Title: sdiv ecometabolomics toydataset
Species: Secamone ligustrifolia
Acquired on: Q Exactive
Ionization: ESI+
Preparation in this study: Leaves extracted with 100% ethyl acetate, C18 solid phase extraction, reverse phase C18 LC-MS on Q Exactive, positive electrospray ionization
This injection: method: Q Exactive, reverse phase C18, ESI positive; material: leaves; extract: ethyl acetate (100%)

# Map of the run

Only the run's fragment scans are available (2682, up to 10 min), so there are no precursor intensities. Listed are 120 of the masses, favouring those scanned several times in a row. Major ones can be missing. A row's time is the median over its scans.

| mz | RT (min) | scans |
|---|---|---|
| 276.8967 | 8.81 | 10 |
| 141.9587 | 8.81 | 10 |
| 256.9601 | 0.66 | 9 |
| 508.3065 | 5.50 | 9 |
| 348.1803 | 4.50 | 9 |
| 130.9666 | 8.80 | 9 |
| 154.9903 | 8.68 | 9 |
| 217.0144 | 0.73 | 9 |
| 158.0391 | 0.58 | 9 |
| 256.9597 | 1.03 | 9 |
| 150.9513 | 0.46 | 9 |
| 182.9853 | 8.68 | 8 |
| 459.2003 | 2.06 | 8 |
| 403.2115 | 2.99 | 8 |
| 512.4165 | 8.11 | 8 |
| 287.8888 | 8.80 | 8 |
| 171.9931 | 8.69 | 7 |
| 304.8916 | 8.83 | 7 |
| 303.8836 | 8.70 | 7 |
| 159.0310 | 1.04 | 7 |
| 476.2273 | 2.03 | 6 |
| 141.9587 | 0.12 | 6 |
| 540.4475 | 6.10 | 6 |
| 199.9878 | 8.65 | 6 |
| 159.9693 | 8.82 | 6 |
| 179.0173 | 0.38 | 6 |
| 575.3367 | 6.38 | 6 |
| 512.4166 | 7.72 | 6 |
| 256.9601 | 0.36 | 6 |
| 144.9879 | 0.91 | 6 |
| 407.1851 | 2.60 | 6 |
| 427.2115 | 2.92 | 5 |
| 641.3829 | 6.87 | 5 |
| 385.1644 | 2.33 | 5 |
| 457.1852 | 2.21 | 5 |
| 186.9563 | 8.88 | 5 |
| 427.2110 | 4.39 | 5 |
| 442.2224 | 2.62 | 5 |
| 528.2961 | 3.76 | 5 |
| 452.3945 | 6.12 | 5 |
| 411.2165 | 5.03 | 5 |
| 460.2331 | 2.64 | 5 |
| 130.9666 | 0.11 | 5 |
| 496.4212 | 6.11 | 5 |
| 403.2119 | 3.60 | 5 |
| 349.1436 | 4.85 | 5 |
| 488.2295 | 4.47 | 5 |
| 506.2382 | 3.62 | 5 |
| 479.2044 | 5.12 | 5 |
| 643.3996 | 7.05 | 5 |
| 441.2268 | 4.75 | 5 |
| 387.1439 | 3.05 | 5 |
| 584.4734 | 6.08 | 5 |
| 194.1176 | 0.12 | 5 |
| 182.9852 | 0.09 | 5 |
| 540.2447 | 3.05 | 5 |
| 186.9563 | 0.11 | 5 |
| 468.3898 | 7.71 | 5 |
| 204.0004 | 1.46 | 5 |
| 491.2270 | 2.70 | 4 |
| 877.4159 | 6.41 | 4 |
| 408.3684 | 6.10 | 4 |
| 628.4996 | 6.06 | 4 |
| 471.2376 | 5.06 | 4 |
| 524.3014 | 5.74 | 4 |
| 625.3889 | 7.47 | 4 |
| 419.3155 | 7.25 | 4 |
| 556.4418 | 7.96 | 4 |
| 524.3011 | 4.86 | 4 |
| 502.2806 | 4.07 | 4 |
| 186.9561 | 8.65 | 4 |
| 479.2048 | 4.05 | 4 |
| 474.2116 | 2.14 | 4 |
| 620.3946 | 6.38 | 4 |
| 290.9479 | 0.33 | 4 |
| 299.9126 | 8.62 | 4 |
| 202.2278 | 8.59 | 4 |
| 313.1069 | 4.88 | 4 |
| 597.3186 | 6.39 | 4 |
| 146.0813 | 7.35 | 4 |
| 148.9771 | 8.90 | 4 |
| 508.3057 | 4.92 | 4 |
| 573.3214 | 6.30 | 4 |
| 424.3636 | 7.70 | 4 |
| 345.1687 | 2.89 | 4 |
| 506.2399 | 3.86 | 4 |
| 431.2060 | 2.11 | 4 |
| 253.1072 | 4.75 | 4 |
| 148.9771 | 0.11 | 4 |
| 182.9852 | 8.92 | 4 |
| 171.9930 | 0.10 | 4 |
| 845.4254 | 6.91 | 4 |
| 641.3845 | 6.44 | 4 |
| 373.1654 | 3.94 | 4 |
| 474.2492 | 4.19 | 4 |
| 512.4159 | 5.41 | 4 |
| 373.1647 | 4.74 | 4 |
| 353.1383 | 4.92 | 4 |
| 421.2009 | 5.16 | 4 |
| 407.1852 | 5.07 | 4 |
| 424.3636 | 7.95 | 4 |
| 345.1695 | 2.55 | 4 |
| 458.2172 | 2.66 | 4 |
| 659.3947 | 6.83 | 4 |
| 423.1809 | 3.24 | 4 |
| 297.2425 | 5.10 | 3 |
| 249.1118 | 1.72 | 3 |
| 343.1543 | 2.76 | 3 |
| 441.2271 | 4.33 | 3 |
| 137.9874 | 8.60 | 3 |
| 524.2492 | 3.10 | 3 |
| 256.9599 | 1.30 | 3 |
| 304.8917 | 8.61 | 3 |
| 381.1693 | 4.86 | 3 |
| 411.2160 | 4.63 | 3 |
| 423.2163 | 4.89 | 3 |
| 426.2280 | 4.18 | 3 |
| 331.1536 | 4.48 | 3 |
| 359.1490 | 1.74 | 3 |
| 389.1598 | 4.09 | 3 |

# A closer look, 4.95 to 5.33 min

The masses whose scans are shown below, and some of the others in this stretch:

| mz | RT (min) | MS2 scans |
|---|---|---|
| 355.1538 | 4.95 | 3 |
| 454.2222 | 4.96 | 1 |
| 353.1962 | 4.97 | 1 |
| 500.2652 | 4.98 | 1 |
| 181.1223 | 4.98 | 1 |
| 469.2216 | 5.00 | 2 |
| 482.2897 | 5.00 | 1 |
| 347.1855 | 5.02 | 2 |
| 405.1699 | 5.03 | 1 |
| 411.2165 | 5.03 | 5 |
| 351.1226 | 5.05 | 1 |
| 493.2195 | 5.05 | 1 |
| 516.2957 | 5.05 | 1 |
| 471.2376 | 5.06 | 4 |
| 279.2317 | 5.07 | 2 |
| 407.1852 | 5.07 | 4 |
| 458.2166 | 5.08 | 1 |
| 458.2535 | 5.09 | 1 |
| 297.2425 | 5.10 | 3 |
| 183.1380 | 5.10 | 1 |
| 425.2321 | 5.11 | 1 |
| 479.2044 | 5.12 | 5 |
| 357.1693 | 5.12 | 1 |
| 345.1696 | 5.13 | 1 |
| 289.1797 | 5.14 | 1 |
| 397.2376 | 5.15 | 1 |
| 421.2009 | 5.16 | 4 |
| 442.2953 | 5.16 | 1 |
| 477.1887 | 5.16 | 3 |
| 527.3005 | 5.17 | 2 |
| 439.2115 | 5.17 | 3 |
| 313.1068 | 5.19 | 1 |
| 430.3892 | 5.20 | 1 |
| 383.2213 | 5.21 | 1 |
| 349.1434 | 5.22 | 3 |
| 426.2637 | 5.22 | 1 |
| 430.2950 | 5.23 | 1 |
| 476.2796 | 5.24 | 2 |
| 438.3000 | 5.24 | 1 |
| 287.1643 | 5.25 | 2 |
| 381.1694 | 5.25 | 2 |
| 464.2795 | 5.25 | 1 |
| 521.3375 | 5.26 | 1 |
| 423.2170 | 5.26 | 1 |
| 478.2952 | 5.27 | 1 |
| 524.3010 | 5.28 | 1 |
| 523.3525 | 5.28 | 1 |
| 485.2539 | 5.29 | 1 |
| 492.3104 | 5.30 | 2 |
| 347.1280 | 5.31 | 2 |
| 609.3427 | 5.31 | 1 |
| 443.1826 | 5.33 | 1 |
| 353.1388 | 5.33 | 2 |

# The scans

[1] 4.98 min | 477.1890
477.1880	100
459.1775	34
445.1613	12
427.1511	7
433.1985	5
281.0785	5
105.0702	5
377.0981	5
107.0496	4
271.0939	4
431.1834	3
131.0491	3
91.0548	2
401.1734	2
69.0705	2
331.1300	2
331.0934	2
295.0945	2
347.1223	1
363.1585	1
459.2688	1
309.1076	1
The ion is C26H30NaO7+. Another ion of the same compound would help confirm this.

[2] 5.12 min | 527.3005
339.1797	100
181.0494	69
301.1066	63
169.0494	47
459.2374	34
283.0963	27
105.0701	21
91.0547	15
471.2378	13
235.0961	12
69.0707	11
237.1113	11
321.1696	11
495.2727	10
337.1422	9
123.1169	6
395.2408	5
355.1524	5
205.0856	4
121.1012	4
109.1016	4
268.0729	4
Low-mass fragments fit 123.1169 C9H15+, 105.0701 C8H9+, 91.0547 C7H7+, 69.0707 C5H9+. No formula scored well. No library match.

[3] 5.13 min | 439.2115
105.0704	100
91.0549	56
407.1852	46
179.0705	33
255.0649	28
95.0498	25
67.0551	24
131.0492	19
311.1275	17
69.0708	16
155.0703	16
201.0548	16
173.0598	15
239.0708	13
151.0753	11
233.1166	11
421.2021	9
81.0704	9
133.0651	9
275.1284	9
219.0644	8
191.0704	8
C26H31O6+; most likely C26H30O6 as [M+H]+. No structure assigned.
Peak formulas, by exact mass:
- 421.2021 = C26H29O5+ (loss of H2O)
- 407.1852 = C25H27O5+ (loss of CH4O)
- 275.1284 = C16H19O4+ (loss of C10H12O2)
- 239.0708 = C15H11O3+
- 201.0548 = C12H9O3+
- 191.0704 = C11H11O3+
- 179.0705 = C10H11O3+
- 173.0598 = C11H9O2+
- 155.0703 = C8H11O3+
- 151.0753 = C9H11O2+
- 133.0651 = C9H9O+
- 131.0492 = C9H7O+
- 105.0704 = C8H9+
- 95.0498 = C6H7O+
- 91.0549 = C7H7+
- 81.0704 = C6H9+
- 69.0708 = C5H9+
- 67.0551 = C5H7+

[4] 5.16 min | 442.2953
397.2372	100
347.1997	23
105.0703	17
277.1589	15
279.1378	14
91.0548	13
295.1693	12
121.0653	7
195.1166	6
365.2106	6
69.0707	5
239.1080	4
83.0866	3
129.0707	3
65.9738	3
Low-mass fragments fit 121.0653 C8H9O+, 105.0703 C8H9+, 91.0548 C7H7+, 69.0707 C5H9+. No formula scored well. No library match.

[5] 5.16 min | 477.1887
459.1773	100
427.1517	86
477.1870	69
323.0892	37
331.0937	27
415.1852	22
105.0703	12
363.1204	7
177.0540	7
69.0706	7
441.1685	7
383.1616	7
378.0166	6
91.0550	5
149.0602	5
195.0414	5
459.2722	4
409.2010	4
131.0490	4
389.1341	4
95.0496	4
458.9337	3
Low-mass fragments fit 105.0703 C8H9+, 69.0706 C5H9+. No formula scored well. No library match.

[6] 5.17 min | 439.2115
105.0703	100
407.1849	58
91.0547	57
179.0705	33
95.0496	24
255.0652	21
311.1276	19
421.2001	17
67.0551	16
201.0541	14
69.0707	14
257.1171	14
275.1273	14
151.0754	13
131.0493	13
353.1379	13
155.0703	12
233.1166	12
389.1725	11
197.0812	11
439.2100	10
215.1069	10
C26H31O6+; most likely C26H30O6 as [M+H]+. No structure assigned.
Peak formulas, by exact mass:
- 439.2100 = C26H31O6+ (precursor)
- 255.0652 = C15H11O4+ (loss of C11H20O2)
- 215.1069 = C14H15O2+
- 197.0812 = C10H13O4+
- 179.0705 = C10H11O3+
- 155.0703 = C8H11O3+
- 151.0754 = C9H11O2+
- 131.0493 = C9H7O+
- 105.0703 = C8H9+
- 95.0496 = C6H7O+
- 91.0547 = C7H7+
- 69.0707 = C5H9+
- 67.0551 = C5H7+

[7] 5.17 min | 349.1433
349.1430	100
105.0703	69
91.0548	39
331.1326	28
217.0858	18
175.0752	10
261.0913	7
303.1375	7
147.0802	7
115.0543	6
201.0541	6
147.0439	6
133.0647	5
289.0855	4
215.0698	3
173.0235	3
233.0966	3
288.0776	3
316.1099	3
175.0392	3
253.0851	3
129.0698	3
C22H21O4+; most likely C22H20O4 as [M+H]+. No structure assigned.
Peak formulas, by exact mass:
- 349.1430 = C22H21O4+ (precursor)
- 261.0913 = C18H13O2+ (loss of C4H8O2)
- 233.0966 = C17H13O+ (loss of C5H8O3)
- 175.0752 = C11H11O2+ (loss of C11H10O2)
- 147.0802 = C10H11O+
- 147.0439 = C9H7O2+
- 133.0647 = C9H9O+
- 115.0543 = C9H7+
- 105.0703 = C8H9+
- 91.0548 = C7H7+

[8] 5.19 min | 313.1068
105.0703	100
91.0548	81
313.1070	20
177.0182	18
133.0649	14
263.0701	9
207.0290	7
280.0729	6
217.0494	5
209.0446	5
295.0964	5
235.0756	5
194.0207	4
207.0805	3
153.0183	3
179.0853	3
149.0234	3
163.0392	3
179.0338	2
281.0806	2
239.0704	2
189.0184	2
C18H17O5+; most likely C18H16O5 as [M+H]+. No structure assigned. Likely class: Linear 1,3-diarylpropanoids.
Peak formulas, by exact mass:
- 313.1070 = C18H17O5+ (precursor)
- 235.0756 = C16H11O2+ (loss of C2H6O3)
- 209.0446 = C10H9O5+ (loss of C8H8)
- 207.0290 = C10H7O5+ (loss of C8H10)
- 177.0182 = C9H5O4+ (loss of C9H12O)
- 133.0649 = C9H9O+ (loss of C9H8O4)
- 105.0703 = C8H9+
- 91.0548 = C7H7+

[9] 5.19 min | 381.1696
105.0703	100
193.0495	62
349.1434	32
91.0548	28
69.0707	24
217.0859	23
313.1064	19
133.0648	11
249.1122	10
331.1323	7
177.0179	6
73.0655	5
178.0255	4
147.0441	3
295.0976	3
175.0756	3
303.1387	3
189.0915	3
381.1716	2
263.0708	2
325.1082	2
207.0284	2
C23H25O5+; most likely C23H24O5 as [M+H]+. No structure assigned.
Peak formulas, by exact mass:
- 381.1716 = C23H25O5+ (precursor)
- 249.1122 = C14H17O4+ (loss of C9H8O)
- 217.0859 = C13H13O3+ (loss of C10H12O2)
- 193.0495 = C10H9O4+ (loss of C13H16O)
- 133.0648 = C9H9O+
- 105.0703 = C8H9+
- 91.0548 = C7H7+
- 73.0655 = C4H9O+
- 69.0707 = C5H9+

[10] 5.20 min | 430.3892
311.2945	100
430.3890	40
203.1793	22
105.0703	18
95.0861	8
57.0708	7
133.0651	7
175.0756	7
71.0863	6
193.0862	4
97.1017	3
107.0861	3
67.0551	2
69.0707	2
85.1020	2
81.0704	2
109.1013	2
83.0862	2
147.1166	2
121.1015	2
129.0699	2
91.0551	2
The ion is C25H52NO4+.
Structure candidates for C25H52NO4 [M]+, most likely first:
- 0.36 bis(2-hydroxyethyl)-methyl-(2-octadecanoyloxyethyl)azanium, CCCCCCCCCCCCCCCCCC(=O)OCC[N+](C)(CCO)CCO
- 0.64 something else
Peak formulas, by exact mass:
- 430.3890 = C25H52NO4+ (precursor)
- 311.2945 = C20H39O2+ (loss of C5H13NO2)
- 203.1793 = C15H23+
- 133.0651 = C9H9O+
- 105.0703 = C8H9+
- 95.0861 = C7H11+
- 71.0863 = C5H11+
- 57.0708 = C4H9+

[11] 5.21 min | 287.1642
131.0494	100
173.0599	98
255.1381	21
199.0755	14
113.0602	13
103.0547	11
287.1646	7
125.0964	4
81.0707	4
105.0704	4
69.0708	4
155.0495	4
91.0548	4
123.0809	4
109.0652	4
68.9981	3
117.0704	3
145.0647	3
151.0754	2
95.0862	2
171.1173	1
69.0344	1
The ion is C18H23O3+.
Peak formulas, by exact mass:
- 287.1646 = C18H23O3+ (precursor)
- 255.1381 = C17H19O2+ (loss of CH4O)
- 199.0755 = C13H11O2+ (loss of C5H12O)
- 173.0599 = C11H9O2+ (loss of C7H14O)
- 155.0495 = C11H7O+ (loss of C7H16O2)
- 131.0494 = C9H7O+ (loss of C9H16O2)
- 125.0964 = C8H13O+ (loss of C10H10O2)
- 113.0602 = C6H9O2+ (loss of C12H14O)
- 105.0704 = C8H9+ (loss of C10H14O3)
- 103.0547 = C8H7+ (loss of C10H16O3)
- 91.0548 = C7H7+ (loss of C11H16O3)
- 81.0707 = C6H9+
- 69.0708 = C5H9+

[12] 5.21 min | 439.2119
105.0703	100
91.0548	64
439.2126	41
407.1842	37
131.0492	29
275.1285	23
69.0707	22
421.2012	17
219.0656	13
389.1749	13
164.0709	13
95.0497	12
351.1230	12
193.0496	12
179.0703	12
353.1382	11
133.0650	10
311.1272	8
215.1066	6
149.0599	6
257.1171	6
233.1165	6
C26H31O6+; most likely C26H30O6 as [M+H]+. No structure assigned.
Peak formulas, by exact mass:
- 439.2126 = C26H31O6+ (precursor)
- 421.2012 = C26H29O5+ (loss of H2O)
- 389.1749 = C25H25O4+
- 351.1230 = C21H19O5+ (loss of C5H12O)
- 275.1285 = C16H19O4+ (loss of C10H12O2)
- 219.0656 = C12H11O4+
- 215.1066 = C14H15O2+
- 193.0496 = C10H9O4+
- 179.0703 = C10H11O3+
- 149.0599 = C9H9O2+
- 133.0650 = C9H9O+
- 131.0492 = C9H7O+
- 105.0703 = C8H9+
- 95.0497 = C6H7O+
- 91.0548 = C7H7+
- 69.0707 = C5H9+

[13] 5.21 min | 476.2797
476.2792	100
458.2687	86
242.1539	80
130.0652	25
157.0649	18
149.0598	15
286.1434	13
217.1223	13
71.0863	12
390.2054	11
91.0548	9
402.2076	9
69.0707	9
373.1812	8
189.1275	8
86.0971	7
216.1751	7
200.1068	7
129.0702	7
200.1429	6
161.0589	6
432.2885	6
The ion is C30H38NO4+.

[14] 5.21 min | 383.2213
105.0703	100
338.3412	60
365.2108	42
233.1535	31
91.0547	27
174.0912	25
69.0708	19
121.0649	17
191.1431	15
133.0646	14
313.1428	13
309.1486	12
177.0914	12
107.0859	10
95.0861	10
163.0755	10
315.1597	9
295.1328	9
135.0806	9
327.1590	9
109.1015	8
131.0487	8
C24H31O4+; most likely C24H30O4 as [M+H]+. No structure assigned.
Peak formulas, by exact mass:
- 315.1597 = C19H23O4+ (loss of C5H8)
- 309.1486 = C20H21O3+ (loss of C4H10O)
- 191.1431 = C13H19O+ (loss of C11H12O3)
- 177.0914 = C11H13O2+
- 163.0755 = C10H11O2+
- 135.0806 = C9H11O+
- 133.0646 = C9H9O+
- 131.0487 = C9H7O+
- 121.0649 = C8H9O+
- 109.1015 = C8H13+
- 107.0859 = C8H11+
- 105.0703 = C8H9+
- 95.0861 = C7H11+
- 91.0547 = C7H7+
- 69.0708 = C5H9+

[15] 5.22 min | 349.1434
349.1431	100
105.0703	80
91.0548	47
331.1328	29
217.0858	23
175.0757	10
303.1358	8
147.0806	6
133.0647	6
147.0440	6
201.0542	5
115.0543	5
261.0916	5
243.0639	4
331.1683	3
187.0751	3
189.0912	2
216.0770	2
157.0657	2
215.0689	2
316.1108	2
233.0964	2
C22H21O4+; most likely C22H20O4 as [M+H]+. No structure assigned.
Peak formulas, by exact mass:
- 349.1431 = C22H21O4+ (precursor)
- 261.0916 = C18H13O2+ (loss of C4H8O2)
- 217.0858 = C13H13O3+ (loss of C9H8O)
- 175.0757 = C11H11O2+ (loss of C11H10O2)
- 147.0806 = C10H11O+
- 147.0440 = C9H7O2+
- 133.0647 = C9H9O+
- 115.0543 = C9H7+
- 105.0703 = C8H9+
- 91.0548 = C7H7+

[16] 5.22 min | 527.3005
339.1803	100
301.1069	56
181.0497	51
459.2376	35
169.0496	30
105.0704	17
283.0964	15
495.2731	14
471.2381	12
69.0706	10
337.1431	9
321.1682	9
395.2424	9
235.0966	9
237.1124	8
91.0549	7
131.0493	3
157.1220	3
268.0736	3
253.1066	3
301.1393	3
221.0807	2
C31H43O7+; most likely C31H42O7 as [M+H]+. No structure assigned.
Peak formulas, by exact mass:
- 471.2381 = C27H35O7+ (loss of C4H8)
- 339.1803 = C18H27O6+ (loss of C13H16O)
- 237.1124 = C13H17O4+
- 235.0966 = C13H15O4+
- 181.0497 = C9H9O4+
- 169.0496 = C8H9O4+
- 105.0704 = C8H9+
- 91.0549 = C7H7+
- 69.0706 = C5H9+

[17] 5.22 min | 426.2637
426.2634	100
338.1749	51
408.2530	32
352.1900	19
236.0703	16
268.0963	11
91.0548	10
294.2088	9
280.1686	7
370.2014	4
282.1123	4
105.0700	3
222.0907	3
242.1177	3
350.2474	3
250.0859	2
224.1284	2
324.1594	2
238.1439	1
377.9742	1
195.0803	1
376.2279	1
Ion formula probably C26H36NO4+.

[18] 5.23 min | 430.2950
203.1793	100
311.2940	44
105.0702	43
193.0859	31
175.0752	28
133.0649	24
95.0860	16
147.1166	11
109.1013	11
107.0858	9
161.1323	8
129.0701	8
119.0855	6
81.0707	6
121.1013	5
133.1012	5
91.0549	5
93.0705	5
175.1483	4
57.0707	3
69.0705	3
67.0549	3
Ion formula probably C26H40NO4+.
Peak formulas, by exact mass:
- 203.1793 = C15H23+
- 193.0859 = C11H13O3+
- 175.0752 = C11H11O2+
- 161.1323 = C12H17+
- 147.1166 = C11H15+
- 133.1012 = C10H13+
- 133.0649 = C9H9O+
- 129.0701 = C10H9+
- 121.1013 = C9H13+
- 119.0855 = C9H11+
- 109.1013 = C8H13+
- 107.0858 = C8H11+
- 105.0702 = C8H9+
- 95.0860 = C7H11+
- 93.0705 = C7H9+
- 91.0549 = C7H7+
- 81.0707 = C6H9+

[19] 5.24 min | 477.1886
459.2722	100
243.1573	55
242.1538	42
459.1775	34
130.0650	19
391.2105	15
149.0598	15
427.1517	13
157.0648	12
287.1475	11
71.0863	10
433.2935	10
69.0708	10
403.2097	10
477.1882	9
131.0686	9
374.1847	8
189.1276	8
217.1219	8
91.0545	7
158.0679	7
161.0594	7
The ion is C26H30NaO7+. Another ion of the same compound would help confirm this.

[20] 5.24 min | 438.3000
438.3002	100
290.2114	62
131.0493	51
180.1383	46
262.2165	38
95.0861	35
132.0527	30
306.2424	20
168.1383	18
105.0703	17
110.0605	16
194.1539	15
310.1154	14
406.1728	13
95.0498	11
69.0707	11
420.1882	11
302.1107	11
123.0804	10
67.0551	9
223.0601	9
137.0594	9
Ion formula probably C28H40NO3+.
Peak formulas, by exact mass:
- 438.3002 = C28H40NO3+ (precursor)
- 262.2165 = C17H28NO+ (loss of C11H12O2)
- 194.1539 = C12H20NO+
- 180.1383 = C11H18NO+
- 168.1383 = C10H18NO+
- 137.0594 = C8H9O2+
- 131.0493 = C9H7O+
- 123.0804 = C8H11O+
- 110.0605 = C6H8NO+
- 105.0703 = C8H9+
- 95.0861 = C7H11+
- 95.0498 = C6H7O+
- 69.0707 = C5H9+
- 67.0551 = C5H7+

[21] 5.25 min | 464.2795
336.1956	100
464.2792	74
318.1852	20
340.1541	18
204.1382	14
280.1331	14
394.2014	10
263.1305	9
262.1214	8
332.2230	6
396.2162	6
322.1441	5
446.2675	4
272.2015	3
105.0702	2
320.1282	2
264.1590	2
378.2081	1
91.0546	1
Ion formula probably C29H38NO4+.

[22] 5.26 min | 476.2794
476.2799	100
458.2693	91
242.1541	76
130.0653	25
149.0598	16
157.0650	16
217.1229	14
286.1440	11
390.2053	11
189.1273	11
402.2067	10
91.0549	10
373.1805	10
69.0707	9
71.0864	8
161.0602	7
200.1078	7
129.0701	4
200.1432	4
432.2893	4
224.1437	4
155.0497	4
The ion is C30H38NO4+.
Peak formulas, by exact mass:
- 476.2799 = C30H38NO4+ (precursor)
- 458.2693 = C30H36NO3+ (loss of H2O)
- 402.2067 = C26H28NO3+ (loss of C4H10O)
- 373.1805 = C25H25O3+ (loss of C5H13NO)
- 286.1440 = C17H20NO3+ (loss of C13H18O)
- 242.1541 = C16H20NO+
- 224.1437 = C16H18N+
- 217.1229 = C14H17O2+
- 200.1432 = C14H18N+
- 200.1078 = C13H14NO+
- 189.1273 = C13H17O+
- 161.0602 = C10H9O2+
- 157.0650 = C11H9O+
- 155.0497 = C11H7O+
- 149.0598 = C9H9O2+
- 130.0653 = C9H8N+
- 129.0701 = C10H9+
- 91.0549 = C7H7+
- 71.0864 = C5H11+
- 69.0707 = C5H9+

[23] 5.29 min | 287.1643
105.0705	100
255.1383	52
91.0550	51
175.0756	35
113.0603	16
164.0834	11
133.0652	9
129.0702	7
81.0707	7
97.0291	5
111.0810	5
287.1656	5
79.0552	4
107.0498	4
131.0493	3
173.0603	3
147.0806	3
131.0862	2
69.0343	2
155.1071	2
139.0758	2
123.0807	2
The ion is C18H23O3+.
Peak formulas, by exact mass:
- 287.1656 = C18H23O3+ (precursor)
- 255.1383 = C17H19O2+ (loss of CH4O)
- 175.0756 = C11H11O2+ (loss of C7H12O)
- 164.0834 = C10H12O2+•
- 133.0652 = C9H9O+ (loss of C9H14O2)
- 129.0702 = C10H9+ (loss of C8H14O3)
- 113.0603 = C6H9O2+ (loss of C12H14O)
- 111.0810 = C7H11O+ (loss of C11H12O2)
- 105.0705 = C8H9+ (loss of C10H14O3)
- 97.0291 = C5H5O2+ (loss of C13H18O)
- 91.0550 = C7H7+ (loss of C11H16O3)
- 81.0707 = C6H9+

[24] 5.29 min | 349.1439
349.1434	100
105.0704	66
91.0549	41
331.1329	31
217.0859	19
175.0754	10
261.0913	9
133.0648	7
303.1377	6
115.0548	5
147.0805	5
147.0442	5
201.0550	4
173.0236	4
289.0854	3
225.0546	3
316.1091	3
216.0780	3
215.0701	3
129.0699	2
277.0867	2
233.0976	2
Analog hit: 2',6'-dihydroxy-4'-methoxydihydrochalcone | COc1cc(O)c(C(=O)CCc2ccccc2)c(O)c1 | [M+H]+ | delta +76.0313 | +C6H4. Likely C22H20O4, observed as [M+H]+. The scaffold is a hypothesis.
Peak formulas, by exact mass:
- 349.1434 = C22H21O4+ (precursor)
- 331.1329 = C22H19O3+ (loss of H2O)
- 217.0859 = C13H13O3+ (loss of C9H8O)
- 133.0648 = C9H9O+
- 115.0548 = C9H7+
- 105.0704 = C8H9+
- 91.0549 = C7H7+

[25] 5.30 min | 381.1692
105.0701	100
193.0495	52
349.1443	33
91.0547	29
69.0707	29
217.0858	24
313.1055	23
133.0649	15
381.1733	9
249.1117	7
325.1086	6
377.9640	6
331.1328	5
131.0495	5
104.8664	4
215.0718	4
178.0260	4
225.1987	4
C23H25O5+; most likely C23H24O5 as [M+H]+. No structure assigned.
Peak formulas, by exact mass:
- 381.1733 = C23H25O5+ (precursor)
- 349.1443 = C22H21O4+ (loss of CH4O)
- 325.1086 = C19H17O5+ (loss of C4H8)
- 215.0718 = C13H11O3+ (loss of C10H14O2)
- 193.0495 = C10H9O4+ (loss of C13H16O)
- 133.0649 = C9H9O+
- 131.0495 = C9H7O+
- 105.0701 = C8H9+
- 91.0547 = C7H7+
- 69.0707 = C5H9+

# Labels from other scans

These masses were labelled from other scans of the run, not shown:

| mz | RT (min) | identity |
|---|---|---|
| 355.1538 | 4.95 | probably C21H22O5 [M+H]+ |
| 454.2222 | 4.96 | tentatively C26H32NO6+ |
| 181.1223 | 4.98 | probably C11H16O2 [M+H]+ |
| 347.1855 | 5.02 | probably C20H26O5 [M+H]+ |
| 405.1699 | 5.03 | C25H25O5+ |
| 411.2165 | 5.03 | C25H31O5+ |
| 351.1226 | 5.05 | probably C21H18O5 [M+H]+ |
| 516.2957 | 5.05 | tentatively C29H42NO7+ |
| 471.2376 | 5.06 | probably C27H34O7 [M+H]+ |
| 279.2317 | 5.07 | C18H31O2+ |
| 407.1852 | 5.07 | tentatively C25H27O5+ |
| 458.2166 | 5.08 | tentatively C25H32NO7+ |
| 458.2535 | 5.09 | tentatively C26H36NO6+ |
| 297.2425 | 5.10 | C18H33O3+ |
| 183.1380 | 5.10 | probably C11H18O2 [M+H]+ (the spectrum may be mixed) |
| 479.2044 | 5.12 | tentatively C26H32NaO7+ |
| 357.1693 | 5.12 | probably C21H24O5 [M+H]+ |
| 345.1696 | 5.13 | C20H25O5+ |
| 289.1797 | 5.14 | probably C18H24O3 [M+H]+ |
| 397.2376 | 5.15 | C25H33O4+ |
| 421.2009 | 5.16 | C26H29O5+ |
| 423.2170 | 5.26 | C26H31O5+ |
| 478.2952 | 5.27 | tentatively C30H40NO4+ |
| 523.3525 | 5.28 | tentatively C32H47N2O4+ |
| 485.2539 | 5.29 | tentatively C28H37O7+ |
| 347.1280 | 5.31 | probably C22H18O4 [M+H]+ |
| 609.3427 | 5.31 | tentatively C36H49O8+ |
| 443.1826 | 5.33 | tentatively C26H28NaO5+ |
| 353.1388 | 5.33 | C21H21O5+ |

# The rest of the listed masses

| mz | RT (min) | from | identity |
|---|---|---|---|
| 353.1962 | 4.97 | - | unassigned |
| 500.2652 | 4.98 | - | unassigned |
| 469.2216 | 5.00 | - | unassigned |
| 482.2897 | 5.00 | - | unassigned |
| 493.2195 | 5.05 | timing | probably [M+Na]+ of the molecule that gives 471.2376 (C27H34O7) |
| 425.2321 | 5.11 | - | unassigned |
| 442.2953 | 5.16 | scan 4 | unassigned |
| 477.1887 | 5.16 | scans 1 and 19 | probably C26H30NaO7+ |
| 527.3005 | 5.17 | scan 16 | probably C31H42O7 [M+H]+ |
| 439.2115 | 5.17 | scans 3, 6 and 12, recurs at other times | probably C26H30O6 [M+H]+ (perhaps background, or a peak's tail) |
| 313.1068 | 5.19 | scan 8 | probably C18H16O5 [M+H]+ |
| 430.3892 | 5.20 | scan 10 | C25H52NO4+ |
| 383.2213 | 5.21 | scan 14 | probably C24H30O4 [M+H]+ |
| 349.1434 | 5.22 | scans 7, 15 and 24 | probably C22H20O4 [M+H]+ |
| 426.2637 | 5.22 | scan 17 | tentatively C26H36NO4+ |
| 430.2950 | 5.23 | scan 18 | tentatively C26H40NO4+ |
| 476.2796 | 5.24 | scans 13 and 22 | probably C30H38NO4+ |
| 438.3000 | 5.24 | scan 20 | tentatively C28H40NO3+ |
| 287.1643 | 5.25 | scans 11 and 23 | C18H23O3+ |
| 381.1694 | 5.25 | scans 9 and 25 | probably C23H24O5 [M+H]+ |
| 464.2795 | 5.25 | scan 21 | tentatively C29H38NO4+ |
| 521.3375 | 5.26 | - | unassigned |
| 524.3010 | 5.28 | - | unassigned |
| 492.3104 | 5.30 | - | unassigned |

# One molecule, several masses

- At 5.06 min, 2 masses probably come from one molecule, C27H34O7: 471.2376 [M+H]+ and 493.2195 [M+Na]+.